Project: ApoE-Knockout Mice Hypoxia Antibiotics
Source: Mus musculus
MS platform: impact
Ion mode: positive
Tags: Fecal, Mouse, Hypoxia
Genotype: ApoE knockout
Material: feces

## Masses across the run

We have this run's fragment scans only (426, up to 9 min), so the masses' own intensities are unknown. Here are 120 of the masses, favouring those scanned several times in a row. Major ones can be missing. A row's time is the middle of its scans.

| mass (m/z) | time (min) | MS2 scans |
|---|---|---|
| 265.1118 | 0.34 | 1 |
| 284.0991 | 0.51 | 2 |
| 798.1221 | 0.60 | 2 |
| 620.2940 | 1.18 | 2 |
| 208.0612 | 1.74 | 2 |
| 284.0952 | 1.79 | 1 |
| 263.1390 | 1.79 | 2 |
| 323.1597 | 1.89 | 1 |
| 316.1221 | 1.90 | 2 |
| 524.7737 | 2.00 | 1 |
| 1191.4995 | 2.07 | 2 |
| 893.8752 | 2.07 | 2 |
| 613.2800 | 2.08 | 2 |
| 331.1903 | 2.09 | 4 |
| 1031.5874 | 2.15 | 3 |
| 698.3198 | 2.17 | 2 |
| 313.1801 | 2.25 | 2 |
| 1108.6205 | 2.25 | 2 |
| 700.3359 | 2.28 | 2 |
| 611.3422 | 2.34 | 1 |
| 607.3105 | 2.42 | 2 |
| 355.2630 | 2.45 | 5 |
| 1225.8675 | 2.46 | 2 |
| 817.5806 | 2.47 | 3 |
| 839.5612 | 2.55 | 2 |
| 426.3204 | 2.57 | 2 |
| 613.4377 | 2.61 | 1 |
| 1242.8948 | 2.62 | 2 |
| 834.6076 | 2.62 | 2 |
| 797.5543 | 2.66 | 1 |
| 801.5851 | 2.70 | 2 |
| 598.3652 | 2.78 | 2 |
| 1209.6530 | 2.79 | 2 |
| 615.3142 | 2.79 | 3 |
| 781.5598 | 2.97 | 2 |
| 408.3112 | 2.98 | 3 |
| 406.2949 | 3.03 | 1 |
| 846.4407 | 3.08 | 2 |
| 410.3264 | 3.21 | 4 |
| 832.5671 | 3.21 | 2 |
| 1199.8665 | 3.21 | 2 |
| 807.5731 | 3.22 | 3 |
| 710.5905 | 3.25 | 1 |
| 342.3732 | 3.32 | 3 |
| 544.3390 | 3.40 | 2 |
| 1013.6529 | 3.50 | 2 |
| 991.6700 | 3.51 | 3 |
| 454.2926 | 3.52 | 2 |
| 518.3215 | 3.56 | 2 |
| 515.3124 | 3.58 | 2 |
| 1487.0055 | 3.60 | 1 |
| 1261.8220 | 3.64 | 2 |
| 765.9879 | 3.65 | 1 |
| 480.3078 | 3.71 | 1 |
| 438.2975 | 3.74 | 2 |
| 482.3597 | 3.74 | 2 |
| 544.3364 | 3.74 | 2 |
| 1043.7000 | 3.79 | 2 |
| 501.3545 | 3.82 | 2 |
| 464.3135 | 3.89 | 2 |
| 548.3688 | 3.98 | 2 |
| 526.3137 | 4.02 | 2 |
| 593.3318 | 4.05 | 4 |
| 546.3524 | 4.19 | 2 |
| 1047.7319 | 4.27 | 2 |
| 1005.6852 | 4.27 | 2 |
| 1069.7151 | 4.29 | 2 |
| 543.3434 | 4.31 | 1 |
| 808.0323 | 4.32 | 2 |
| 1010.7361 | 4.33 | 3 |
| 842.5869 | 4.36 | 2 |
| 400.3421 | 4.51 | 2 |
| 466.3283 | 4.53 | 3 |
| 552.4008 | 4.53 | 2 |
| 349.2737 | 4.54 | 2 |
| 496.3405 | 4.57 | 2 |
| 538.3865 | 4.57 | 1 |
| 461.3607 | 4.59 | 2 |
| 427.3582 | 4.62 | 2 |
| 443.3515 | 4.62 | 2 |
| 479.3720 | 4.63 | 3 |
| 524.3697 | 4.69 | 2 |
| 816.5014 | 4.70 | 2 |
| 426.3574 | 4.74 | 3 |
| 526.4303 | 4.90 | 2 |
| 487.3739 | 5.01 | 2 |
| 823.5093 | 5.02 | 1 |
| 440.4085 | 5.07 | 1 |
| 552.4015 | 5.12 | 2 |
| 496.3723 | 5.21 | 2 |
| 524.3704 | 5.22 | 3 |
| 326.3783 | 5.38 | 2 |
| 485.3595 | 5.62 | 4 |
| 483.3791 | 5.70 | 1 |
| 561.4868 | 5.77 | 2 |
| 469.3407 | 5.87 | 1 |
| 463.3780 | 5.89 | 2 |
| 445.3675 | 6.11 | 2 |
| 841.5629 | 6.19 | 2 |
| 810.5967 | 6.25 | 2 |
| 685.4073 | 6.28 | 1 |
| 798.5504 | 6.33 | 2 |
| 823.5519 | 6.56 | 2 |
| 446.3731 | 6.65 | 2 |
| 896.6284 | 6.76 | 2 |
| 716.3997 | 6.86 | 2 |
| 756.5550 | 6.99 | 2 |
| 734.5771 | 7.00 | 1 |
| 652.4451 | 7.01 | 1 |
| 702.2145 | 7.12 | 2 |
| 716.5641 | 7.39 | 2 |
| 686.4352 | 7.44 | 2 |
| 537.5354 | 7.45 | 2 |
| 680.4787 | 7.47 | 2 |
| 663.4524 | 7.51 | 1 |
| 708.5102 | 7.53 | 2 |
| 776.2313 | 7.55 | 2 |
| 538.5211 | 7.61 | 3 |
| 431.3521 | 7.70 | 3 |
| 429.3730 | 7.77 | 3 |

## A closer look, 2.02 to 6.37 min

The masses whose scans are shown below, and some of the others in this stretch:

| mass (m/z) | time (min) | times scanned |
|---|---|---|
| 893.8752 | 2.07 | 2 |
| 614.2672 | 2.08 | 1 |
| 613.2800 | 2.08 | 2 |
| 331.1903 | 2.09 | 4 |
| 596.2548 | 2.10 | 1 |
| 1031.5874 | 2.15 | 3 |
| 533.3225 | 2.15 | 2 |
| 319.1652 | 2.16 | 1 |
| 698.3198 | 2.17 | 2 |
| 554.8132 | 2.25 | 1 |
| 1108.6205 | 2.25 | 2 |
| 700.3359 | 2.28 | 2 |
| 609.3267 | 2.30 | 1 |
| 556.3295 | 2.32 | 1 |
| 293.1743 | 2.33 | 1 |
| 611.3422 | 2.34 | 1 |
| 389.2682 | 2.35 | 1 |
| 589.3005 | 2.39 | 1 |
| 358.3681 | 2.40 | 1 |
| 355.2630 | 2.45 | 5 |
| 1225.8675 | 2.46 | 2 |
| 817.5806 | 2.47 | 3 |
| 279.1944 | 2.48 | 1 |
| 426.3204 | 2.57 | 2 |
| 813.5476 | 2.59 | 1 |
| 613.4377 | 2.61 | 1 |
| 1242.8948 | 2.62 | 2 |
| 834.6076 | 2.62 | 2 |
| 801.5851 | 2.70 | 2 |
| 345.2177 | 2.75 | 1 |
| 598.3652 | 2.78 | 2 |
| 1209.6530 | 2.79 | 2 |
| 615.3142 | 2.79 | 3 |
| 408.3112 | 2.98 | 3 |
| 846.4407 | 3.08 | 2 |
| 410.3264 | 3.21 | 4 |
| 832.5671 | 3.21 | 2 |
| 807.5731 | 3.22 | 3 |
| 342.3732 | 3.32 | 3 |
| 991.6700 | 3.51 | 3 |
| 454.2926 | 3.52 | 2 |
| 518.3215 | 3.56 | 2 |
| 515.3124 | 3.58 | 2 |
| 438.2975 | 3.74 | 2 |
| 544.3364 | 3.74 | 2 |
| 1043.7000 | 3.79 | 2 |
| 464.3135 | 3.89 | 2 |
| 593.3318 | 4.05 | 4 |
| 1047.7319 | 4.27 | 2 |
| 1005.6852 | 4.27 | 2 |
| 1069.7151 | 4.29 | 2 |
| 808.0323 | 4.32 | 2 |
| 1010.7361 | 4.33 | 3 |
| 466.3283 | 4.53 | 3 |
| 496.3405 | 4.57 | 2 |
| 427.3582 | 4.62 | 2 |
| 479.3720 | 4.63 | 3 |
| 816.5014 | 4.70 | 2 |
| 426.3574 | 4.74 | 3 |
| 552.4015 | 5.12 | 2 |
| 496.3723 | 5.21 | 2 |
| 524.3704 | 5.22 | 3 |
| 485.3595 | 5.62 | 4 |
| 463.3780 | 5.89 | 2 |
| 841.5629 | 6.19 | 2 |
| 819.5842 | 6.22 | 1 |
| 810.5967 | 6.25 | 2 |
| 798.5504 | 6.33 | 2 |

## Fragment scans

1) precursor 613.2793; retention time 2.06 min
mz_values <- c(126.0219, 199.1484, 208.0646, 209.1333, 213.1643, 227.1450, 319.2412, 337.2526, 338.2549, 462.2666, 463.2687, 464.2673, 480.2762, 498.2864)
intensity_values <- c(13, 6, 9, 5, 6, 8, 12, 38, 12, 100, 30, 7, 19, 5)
[M+NH4]+ of C26H45NO10S2; a weak lead is 3-Sulfocholyltaurine, CC(CCC(=O)NCCS(=O)(=O)O)C1CCC2C3C(O)CC4CC(OS(=O)(=O)O)CCC4(C)C3CC(O)C12C or something close to it. Confidence 0.52. Class: Steroids and steroid derivatives.
Candidates for C26H45NO10S2 [M+NH4]+, with the chance of each: 3-Sulfocholyltaurine, CC(CCC(=O)NCCS(=O)(=O)O)C1CCC2C3C(O)CC4CC(OS(=O)(=O)O)CCC4(C)C3CC(O)C12C (28%); CC(CCC(=O)NCCS(=O)(=O)O)C1CCC2C3C(OS(=O)(=O)O)CC4CC(O)CCC4(C)C3CC(O)C12C (14%); CC(CCC(=O)NCCS(=O)(=O)O)C1CCC2C3C(O)CC4CC(O)CCC4(C)C3CC(OS(=O)(=O)O)C12C (in silico) (3%); not listed (55%)
Peaks: 227.1450 = C16H19O+; 213.1643 = C16H21+; 208.0646 = C7H14NO4S+; 199.1484 = C15H19+; 126.0219 = C2H8NO3S+

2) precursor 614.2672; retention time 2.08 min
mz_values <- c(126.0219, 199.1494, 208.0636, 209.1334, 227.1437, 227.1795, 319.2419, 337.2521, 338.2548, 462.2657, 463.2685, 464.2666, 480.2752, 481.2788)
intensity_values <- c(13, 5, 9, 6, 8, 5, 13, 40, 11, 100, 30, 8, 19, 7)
Ion formula probably C26H48NO11S2+. Another ion of the same compound would help confirm this. Confidence 0.77.
Peaks: 337.2521 = C24H33O+; 319.2419 = C24H31+; 227.1795 = C17H23+; 227.1437 = C16H19O+; 209.1334 = C16H17+; 208.0636 = C7H14NO4S+; 199.1494 = C15H19+; 126.0219 = C2H8NO3S+

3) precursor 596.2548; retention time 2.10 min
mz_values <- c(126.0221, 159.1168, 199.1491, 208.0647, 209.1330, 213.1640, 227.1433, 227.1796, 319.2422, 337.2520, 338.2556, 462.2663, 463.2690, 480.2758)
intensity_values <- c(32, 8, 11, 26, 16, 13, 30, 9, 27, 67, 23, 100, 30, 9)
Appears at about the same time as scan 1, and the two masses fit one molecule, C26H45NO10S2, as [M+NH4]+ there and [M+H]+ here. [M+H]+ of C26H45NO10S2; a weak lead is 3-Sulfocholyltaurine, CC(CCC(=O)NCCS(=O)(=O)O)C1CCC2C3C(O)CC4CC(OS(=O)(=O)O)CCC4(C)C3CC(O)C12C or something close to it. Confidence 0.53.
Candidates for C26H45NO10S2 [M+H]+, with the chance of each: 3-Sulfocholyltaurine, CC(CCC(=O)NCCS(=O)(=O)O)C1CCC2C3C(O)CC4CC(OS(=O)(=O)O)CCC4(C)C3CC(O)C12C (40%); CC(CCC(=O)NCCS(=O)(=O)O)C1CCC2C3C(OS(=O)(=O)O)CC4CC(O)CCC4(C)C3CC(O)C12C (13%); CC(CCC(=O)NCCS(=O)(=O)O)C1CCC2C3C(OS(=O)(=O)O)C(O)C4CC(O)CCC4(C)C3CCC12C (6%); not listed (41%)
Peaks: 337.2520 = C24H33O+; 319.2422 = C24H31+; 227.1796 = C17H23+; 227.1433 = C16H19O+; 213.1640 = C16H21+; 209.1330 = C16H17+; 208.0647 = C7H14NO4S+; 199.1491 = C15H19+; 159.1168 = C12H15+; 126.0221 = C2H8NO3S+

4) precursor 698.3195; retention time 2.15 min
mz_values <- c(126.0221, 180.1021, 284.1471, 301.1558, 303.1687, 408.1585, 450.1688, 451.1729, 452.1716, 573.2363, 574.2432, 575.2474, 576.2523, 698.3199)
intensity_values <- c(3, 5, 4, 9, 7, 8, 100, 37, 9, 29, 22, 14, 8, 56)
Ion C35H48N5O8S+, likely [M+H]+ of C35H47N5O8S; structure open. Confidence 0.74.
Candidates for C35H47N5O8S [M+H]+, with the chance of each: C=CC1=C(C)C(Cc2[nH]c(Cc3[nH]c(CC4NC(=O)C(CC)=C4C)c(C)c3CCC(=O)O)c(CCC(=O)NCCS(=O)(=O)O)c2C)NC1=O (in silico) (15%); not listed (85%)
Peaks: 698.3199 = C35H48N5O8S+ precursor; 574.2432 = C33H36NO8+; 180.1021 = C10H14NO2+

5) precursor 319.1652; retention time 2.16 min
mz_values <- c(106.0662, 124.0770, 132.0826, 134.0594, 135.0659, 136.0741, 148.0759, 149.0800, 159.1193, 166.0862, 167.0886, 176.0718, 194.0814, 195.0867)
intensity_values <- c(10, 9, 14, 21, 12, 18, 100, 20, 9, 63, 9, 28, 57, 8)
Ion C17H23N2O4+, likely [M+H]+ of C17H22N2O4; structure open. Confidence 0.84.
Peaks: 194.0814 = C10H12NO3+; 176.0718 = C10H10NO2+; 166.0862 = C9H12NO2+; 148.0759 = C9H10NO+; 135.0659 = C5H11O4+; 124.0770 = C7H10NO+; 106.0662 = C7H8N+

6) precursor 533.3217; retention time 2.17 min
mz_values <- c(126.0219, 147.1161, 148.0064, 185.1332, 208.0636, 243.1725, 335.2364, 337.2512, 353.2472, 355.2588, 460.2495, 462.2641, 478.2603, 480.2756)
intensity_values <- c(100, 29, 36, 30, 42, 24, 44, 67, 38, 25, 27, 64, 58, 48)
Ion formula probably C26H49N2O7S+. Confidence 0.54.
Peaks: 460.2495 = C23H40O7S+•; 355.2588 = C19H35N2O4+; 243.1725 = C12H23N2O3+; 208.0636 = C7H14NO4S+; 185.1332 = C14H17+; 148.0064 = C4H6NO3S+; 126.0219 = C2H8NO3S+

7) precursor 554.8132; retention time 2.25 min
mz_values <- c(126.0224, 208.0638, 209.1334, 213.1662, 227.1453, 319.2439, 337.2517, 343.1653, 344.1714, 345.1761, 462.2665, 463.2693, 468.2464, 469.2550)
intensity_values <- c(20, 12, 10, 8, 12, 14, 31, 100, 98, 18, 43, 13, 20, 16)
Unassigned.

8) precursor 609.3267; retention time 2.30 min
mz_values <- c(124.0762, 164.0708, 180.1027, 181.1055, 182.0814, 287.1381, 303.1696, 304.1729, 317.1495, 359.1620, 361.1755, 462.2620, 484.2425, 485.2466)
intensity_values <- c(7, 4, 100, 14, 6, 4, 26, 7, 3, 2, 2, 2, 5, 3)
Ion C33H45N4O7+, likely [M+H]+ of C33H44N4O7; structure open. Confidence 0.86. Class: Tetrapyrroles and derivatives.
Peaks: 484.2425 = C26H34N3O6+; 303.1696 = C17H23N2O3+; 182.0814 = C9H12NO3+; 180.1027 = C10H14NO2+; 124.0762 = C7H10NO+

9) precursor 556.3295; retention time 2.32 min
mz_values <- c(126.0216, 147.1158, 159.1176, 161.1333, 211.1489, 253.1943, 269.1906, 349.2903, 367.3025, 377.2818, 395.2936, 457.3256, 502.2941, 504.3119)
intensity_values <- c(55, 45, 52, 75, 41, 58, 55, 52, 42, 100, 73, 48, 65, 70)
Ion C29H50NO7S+, likely [M+H]+ of C29H49NO7S; structure open. Confidence 0.73. Class: Steroids and steroid derivatives.
Candidates for C29H49NO7S [M+H]+, with the chance of each: CC(=CCCC(C)C1CCC2C3C(O)C(O)C4CC(O)CCC4(C)C3CCC12C)C(=O)NCCS(=O)(=O)O (in silico) (7%); CC(CCCC(C)C1CCC2C3C(O)CC4CC(O)CCC4(C)C3CC(=O)C12C)C(=O)NCCS(=O)(=O)O (in silico) (3%); not listed (90%)
Peaks: 502.2941 = C26H46O7S+•; 395.2936 = C27H39O2+; 349.2903 = C26H37+; 269.1906 = C19H25O+; 253.1943 = C19H25+; 211.1489 = C16H19+; 161.1333 = C12H17+; 159.1176 = C12H15+; 126.0216 = C2H8NO3S+

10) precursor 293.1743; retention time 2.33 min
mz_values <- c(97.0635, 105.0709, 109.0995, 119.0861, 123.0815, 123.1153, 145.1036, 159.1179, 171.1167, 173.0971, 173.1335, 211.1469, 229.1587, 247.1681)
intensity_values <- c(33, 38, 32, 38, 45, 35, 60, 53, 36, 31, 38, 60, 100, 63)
Ion C17H25O4+, likely [M+H]+ of C17H24O4; structure open.

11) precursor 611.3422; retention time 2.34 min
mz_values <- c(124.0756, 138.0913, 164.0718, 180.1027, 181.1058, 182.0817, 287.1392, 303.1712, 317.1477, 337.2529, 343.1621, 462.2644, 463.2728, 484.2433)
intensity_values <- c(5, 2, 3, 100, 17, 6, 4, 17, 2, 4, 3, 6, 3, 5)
Ion C33H47N4O7+, likely [M+H]+ of C33H46N4O7; structure open. Confidence 0.82.
Peaks: 484.2433 = C26H34N3O6+; 303.1712 = C17H23N2O3+; 182.0817 = C9H12NO3+; 180.1027 = C10H14NO2+; 124.0756 = C7H10NO+

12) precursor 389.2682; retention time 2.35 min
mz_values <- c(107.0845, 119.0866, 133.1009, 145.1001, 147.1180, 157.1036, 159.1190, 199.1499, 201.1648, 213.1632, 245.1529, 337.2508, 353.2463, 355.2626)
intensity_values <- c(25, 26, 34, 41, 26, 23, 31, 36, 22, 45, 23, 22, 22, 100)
Ion formula C24H37O4+; adduct and structure open.

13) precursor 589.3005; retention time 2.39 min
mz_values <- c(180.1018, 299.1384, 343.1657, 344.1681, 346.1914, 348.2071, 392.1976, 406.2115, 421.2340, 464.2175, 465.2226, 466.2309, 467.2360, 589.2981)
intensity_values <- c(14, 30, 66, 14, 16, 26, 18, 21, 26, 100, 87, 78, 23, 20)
Ion C33H41N4O6+, likely [M+H]+ of C33H40N4O6; structure open. Confidence 0.85. Class: Tetrapyrroles and derivatives.
Candidates for C33H40N4O6 [M+H]+, with the chance of each: CC=C1C(=CC2=NC(=Cc3[nH]c(CC4NC(=O)C(CC)=C4C)c(C)c3CCC(=O)O)C(CCC(=O)O)=C2C)NC(=O)C1C (in silico) (13%); not listed (87%)
Peaks: 589.2981 = C33H41N4O6+ precursor; 464.2175 = C26H30N3O5+; 421.2340 = C22H33N2O6+; 392.1976 = C23H26N3O3+; 348.2071 = C22H26N3O+; 346.1914 = C22H24N3O+; 343.1657 = C19H23N2O4+; 299.1384 = C17H19N2O3+; 180.1018 = C10H14NO2+

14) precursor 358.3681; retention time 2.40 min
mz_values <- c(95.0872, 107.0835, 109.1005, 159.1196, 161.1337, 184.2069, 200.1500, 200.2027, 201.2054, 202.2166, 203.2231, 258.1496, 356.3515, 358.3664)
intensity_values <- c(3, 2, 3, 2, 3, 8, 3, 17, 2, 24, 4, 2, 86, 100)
Ion C22H48NO2+, likely [M]+ of C22H48NO2; structure open.

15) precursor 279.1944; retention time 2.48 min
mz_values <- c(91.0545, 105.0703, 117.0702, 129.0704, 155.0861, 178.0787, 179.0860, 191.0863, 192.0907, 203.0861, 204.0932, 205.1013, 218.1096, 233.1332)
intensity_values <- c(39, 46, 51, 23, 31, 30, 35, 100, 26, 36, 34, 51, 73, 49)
Low-mass fragments fit 117.0702 C9H9+, 105.0703 C8H9+, 91.0545 C7H7+. Commonly read as 91.0545 (benzyl or tropylium), though other structures fit.

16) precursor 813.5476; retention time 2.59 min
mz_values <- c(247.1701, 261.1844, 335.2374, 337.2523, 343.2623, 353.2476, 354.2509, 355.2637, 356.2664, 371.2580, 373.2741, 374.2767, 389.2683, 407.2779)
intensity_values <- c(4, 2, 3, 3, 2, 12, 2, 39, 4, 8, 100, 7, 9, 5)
Ion formula probably C48H77O10+. A better scan would help confirm this. Confidence 0.76.
Candidates for C24H38O5 [2M+H]+, with the chance of each: CC(CCC(=O)O)C1CCC2C3C(O)C(=O)C4CC(O)CCC4(C)C3CCC12C (10%); not listed (90%)
Peaks: 407.2779 = C24H39O5+; 389.2683 = C24H37O4+; 373.2741 = C24H37O3+; 371.2580 = C24H35O3+; 355.2637 = C24H35O2+; 353.2476 = C24H33O2+

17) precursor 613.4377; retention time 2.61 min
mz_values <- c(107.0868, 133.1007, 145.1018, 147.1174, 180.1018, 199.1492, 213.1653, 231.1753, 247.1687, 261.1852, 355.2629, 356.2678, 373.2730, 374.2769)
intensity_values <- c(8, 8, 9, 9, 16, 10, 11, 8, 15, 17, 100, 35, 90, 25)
Low-mass fragments fit 147.1174 C11H15+, 145.1018 C11H13+, 107.0868 C8H11+.

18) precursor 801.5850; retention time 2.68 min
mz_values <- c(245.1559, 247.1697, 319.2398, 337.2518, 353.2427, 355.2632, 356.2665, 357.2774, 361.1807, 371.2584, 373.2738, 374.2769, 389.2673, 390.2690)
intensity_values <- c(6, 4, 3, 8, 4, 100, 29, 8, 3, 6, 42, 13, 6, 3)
Ion formula probably C48H81O9+. A better scan would help confirm this. Confidence 0.73.
Candidates for C48H80O9 [M+H]+, with the chance of each: CC(CCC(=O)O)C1CCC(C)C2C(O)CC3CC(OC(=O)CCC(C)C4CCC5C6C(O)CC7CC(O)CCC7(C)C6CC(O)C45C)CCC3(C)C2CC(O)C1 (25%); not listed (75%)
Peaks: 389.2673 = C24H37O4+; 373.2738 = C24H37O3+; 371.2584 = C24H35O3+; 355.2632 = C24H35O2+; 337.2518 = C24H33O+; 245.1559 = C16H21O2+

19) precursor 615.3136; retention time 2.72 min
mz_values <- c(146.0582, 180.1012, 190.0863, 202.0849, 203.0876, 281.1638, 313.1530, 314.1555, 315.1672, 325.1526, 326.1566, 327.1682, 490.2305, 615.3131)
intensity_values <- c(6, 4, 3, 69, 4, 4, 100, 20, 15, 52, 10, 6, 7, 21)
[M+Na]+ of C33H44N4O6; best candidate, uncertain: Urobilinogen, CCC1=C(C)C(Cc2[nH]c(Cc3[nH]c(CC4NC(=O)C(C)=C4CC)c(C)c3CCC(=O)O)c(CCC(=O)O)c2C)NC1=O. Confidence 0.57.
Candidates for C33H44N4O6 [M+Na]+, with the chance of each: Urobilinogen, CCC1=C(C)C(Cc2[nH]c(Cc3[nH]c(CC4NC(=O)C(C)=C4CC)c(C)c3CCC(=O)O)c(CCC(=O)O)c2C)NC1=O (57%); CCC1=C(C)C(Cc2[nH]c(Cc3[nH]c(CC4NC(=O)C(CC)=C4C)c(C)c3CCC(=O)O)c(CCC(=O)O)c2C)NC1=O (16%); not listed (27%)
Peaks: 615.3131 = C33H44N4NaO6+ precursor; 490.2305 = C26H33N3NaO5+; 202.0849 = C10H13NNaO2+; 146.0582 = C7H9NNaO+

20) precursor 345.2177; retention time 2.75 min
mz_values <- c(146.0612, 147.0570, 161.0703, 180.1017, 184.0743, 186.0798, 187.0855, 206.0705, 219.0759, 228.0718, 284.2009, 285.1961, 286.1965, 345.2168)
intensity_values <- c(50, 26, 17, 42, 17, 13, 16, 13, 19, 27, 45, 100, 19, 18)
Ion C20H29N2O3+, likely [M+H]+ of C20H28N2O3; structure open. A better scan would help confirm this. Confidence 0.71.
Peaks: 345.2168 = C20H29N2O3+ precursor; 285.1961 = C18H25N2O+; 284.2009 = C19H26NO+; 219.0759 = C11H11N2O3+; 206.0705 = C10H10N2O3+•; 186.0798 = C11H10N2O+•; 180.1017 = C10H14NO2+; 146.0612 = C9H8NO+

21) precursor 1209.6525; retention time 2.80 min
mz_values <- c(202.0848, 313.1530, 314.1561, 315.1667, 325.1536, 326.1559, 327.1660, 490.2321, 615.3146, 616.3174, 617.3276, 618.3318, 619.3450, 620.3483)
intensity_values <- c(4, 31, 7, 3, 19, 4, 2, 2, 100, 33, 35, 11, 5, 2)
Ion formula probably C66H88N8NaO12+. What was isolated is the M+2 isotope of that ion.

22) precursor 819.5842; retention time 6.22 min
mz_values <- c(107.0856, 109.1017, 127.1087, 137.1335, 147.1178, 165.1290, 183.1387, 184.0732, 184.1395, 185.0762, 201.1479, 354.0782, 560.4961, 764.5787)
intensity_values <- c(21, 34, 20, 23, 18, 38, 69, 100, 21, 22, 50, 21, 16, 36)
Ion formula probably C43H84N2O10P+. Confidence 0.54.
Peaks: 764.5787 = C41H83NO9P+; 201.1479 = C11H21O3+; 184.0732 = C5H15NO4P+; 183.1387 = C11H19O2+; 165.1290 = C11H17O+; 147.1178 = C11H15+; 137.1335 = C10H17+; 109.1017 = C8H13+; 107.0856 = C8H11+

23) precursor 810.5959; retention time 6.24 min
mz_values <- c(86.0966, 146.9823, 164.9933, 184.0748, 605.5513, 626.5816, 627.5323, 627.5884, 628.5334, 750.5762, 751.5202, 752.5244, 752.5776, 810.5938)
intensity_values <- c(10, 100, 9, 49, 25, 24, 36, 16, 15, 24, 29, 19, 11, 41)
Ion formula C46H85NO8P+; adduct and structure open. A better scan would help confirm this. Confidence 0.92.
Peaks: 810.5938 = C46H85NO8P+ precursor; 752.5776 = C44H81O7P+•; 752.5244 = C42H75NO8P+; 627.5884 = C39H80O3P+; 605.5513 = C39H73O4+; 184.0748 = C5H15NO4P+; 86.0966 = C5H12N+

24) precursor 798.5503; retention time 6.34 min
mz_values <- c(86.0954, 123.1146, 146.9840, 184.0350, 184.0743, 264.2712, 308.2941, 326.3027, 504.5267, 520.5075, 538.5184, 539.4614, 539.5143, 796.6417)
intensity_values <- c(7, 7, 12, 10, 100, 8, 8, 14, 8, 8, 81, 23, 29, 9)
Ion formula probably C40H81NO12P+. Confidence 0.51.
Peaks: 539.4614 = C33H64O3P+; 538.5184 = C34H68NO3+; 520.5075 = C34H66NO2+; 308.2941 = C20H38NO+; 264.2712 = C18H34N+; 184.0743 = C5H15NO4P+; 146.9840 = C4H4O4P+

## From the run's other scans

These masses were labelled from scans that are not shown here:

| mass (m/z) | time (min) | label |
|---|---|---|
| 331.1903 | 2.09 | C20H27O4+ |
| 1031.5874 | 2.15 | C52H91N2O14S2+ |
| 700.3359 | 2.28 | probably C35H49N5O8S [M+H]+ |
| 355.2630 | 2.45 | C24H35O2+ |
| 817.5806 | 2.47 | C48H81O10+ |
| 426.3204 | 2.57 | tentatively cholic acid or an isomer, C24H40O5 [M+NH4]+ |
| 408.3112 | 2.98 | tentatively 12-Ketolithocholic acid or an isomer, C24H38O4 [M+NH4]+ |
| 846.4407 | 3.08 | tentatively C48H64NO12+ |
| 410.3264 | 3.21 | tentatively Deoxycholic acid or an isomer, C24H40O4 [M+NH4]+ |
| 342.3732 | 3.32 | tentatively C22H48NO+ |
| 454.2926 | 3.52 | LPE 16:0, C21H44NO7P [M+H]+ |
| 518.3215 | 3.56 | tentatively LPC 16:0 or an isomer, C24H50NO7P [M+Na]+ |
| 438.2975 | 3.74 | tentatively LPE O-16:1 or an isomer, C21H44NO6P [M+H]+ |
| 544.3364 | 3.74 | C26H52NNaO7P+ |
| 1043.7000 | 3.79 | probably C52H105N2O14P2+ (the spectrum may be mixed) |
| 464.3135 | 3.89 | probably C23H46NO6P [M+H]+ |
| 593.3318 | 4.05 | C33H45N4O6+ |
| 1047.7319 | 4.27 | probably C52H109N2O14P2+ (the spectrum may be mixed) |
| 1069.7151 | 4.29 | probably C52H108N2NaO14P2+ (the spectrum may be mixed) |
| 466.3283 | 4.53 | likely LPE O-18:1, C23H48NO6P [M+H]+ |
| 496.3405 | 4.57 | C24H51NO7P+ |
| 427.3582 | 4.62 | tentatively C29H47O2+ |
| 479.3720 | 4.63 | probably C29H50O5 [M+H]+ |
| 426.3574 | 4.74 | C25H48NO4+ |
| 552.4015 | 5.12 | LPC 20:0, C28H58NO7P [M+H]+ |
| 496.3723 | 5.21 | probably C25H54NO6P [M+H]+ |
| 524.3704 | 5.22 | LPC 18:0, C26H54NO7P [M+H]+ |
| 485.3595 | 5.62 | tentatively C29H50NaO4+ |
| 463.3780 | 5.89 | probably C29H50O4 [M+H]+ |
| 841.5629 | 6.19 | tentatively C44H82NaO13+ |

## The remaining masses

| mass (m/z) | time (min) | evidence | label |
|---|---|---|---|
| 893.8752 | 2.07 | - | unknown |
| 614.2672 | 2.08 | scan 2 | tentatively C26H48NO11S2+ |
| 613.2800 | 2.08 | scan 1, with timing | probably [M+NH4]+ of the molecule that gives 596.2548 (tentatively 3-Sulfocholyltaurine or an isomer) |
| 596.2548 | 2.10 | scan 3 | tentatively 3-Sulfocholyltaurine or an isomer, C26H45NO10S2 [M+H]+ |
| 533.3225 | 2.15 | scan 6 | tentatively C26H49N2O7S+ |
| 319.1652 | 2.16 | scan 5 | probably C17H22N2O4 [M+H]+ |
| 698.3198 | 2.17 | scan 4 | probably C35H47N5O8S [M+H]+ |
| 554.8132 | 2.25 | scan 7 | unknown |
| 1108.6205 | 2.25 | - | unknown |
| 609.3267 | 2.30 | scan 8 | probably C33H44N4O7 [M+H]+ |
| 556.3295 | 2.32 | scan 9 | probably C29H49NO7S [M+H]+ |
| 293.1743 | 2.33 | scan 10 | probably C17H24O4 [M+H]+ |
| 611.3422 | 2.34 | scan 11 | probably C33H46N4O7 [M+H]+ |
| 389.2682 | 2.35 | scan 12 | probably C24H37O4+ |
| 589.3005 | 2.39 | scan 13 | probably C33H40N4O6 [M+H]+ |
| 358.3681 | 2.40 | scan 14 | probably C22H48NO2 [M]+ |
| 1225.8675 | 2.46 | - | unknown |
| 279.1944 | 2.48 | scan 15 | unknown |
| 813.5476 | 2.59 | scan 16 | tentatively C48H77O10+ |
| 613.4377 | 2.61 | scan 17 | unknown |
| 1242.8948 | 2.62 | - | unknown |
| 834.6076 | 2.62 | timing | probably [2M+NH4]+ of the molecule that gives 426.3204 (tentatively cholic acid or an isomer) |
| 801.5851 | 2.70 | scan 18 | tentatively C48H81O9+ |
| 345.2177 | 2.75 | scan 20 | probably C20H28N2O3 [M+H]+ |
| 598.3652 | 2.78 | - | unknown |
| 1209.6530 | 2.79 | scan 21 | perhaps an isotope peak of C66H88N8NaO12+ |
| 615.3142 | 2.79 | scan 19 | tentatively Urobilinogen, C33H44N4O6 [M+Na]+ |
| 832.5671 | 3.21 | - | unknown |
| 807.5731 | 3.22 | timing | probably [2M+Na]+ of the molecule that gives 410.3264 (tentatively Deoxycholic acid or an isomer) |
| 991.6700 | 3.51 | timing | probably [2M+H]+ of the molecule that gives 518.3215 (tentatively LPC 16:0 or an isomer) |
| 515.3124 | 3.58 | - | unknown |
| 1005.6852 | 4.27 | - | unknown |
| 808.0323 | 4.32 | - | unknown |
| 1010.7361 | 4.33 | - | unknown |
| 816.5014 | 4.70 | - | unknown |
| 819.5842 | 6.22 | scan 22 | tentatively C43H84N2O10P+ |
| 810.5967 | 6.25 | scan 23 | probably C46H85NO8P+ |
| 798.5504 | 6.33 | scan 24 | tentatively C40H81NO12P+ |

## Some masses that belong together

- At 2.10 min, 2 masses probably come from one molecule, tentatively 3-Sulfocholyltaurine or an isomer (C26H45NO10S2): 596.2548 [M+H]+ and 613.2800 [M+NH4]+.
- At 2.57 min, 2 masses probably come from one molecule, tentatively cholic acid or an isomer (C24H40O5): 426.3204 [M+NH4]+ and 834.6076 [2M+NH4]+.
- At 3.21 min, 2 masses probably come from one molecule, tentatively Deoxycholic acid or an isomer (C24H40O4): 410.3264 [M+NH4]+ and 807.5731 [2M+Na]+.
- At 3.56 min, 2 masses probably come from one molecule, tentatively LPC 16:0 or an isomer (C24H50NO7P): 518.3215 [M+Na]+ and 991.6700 [2M+H]+.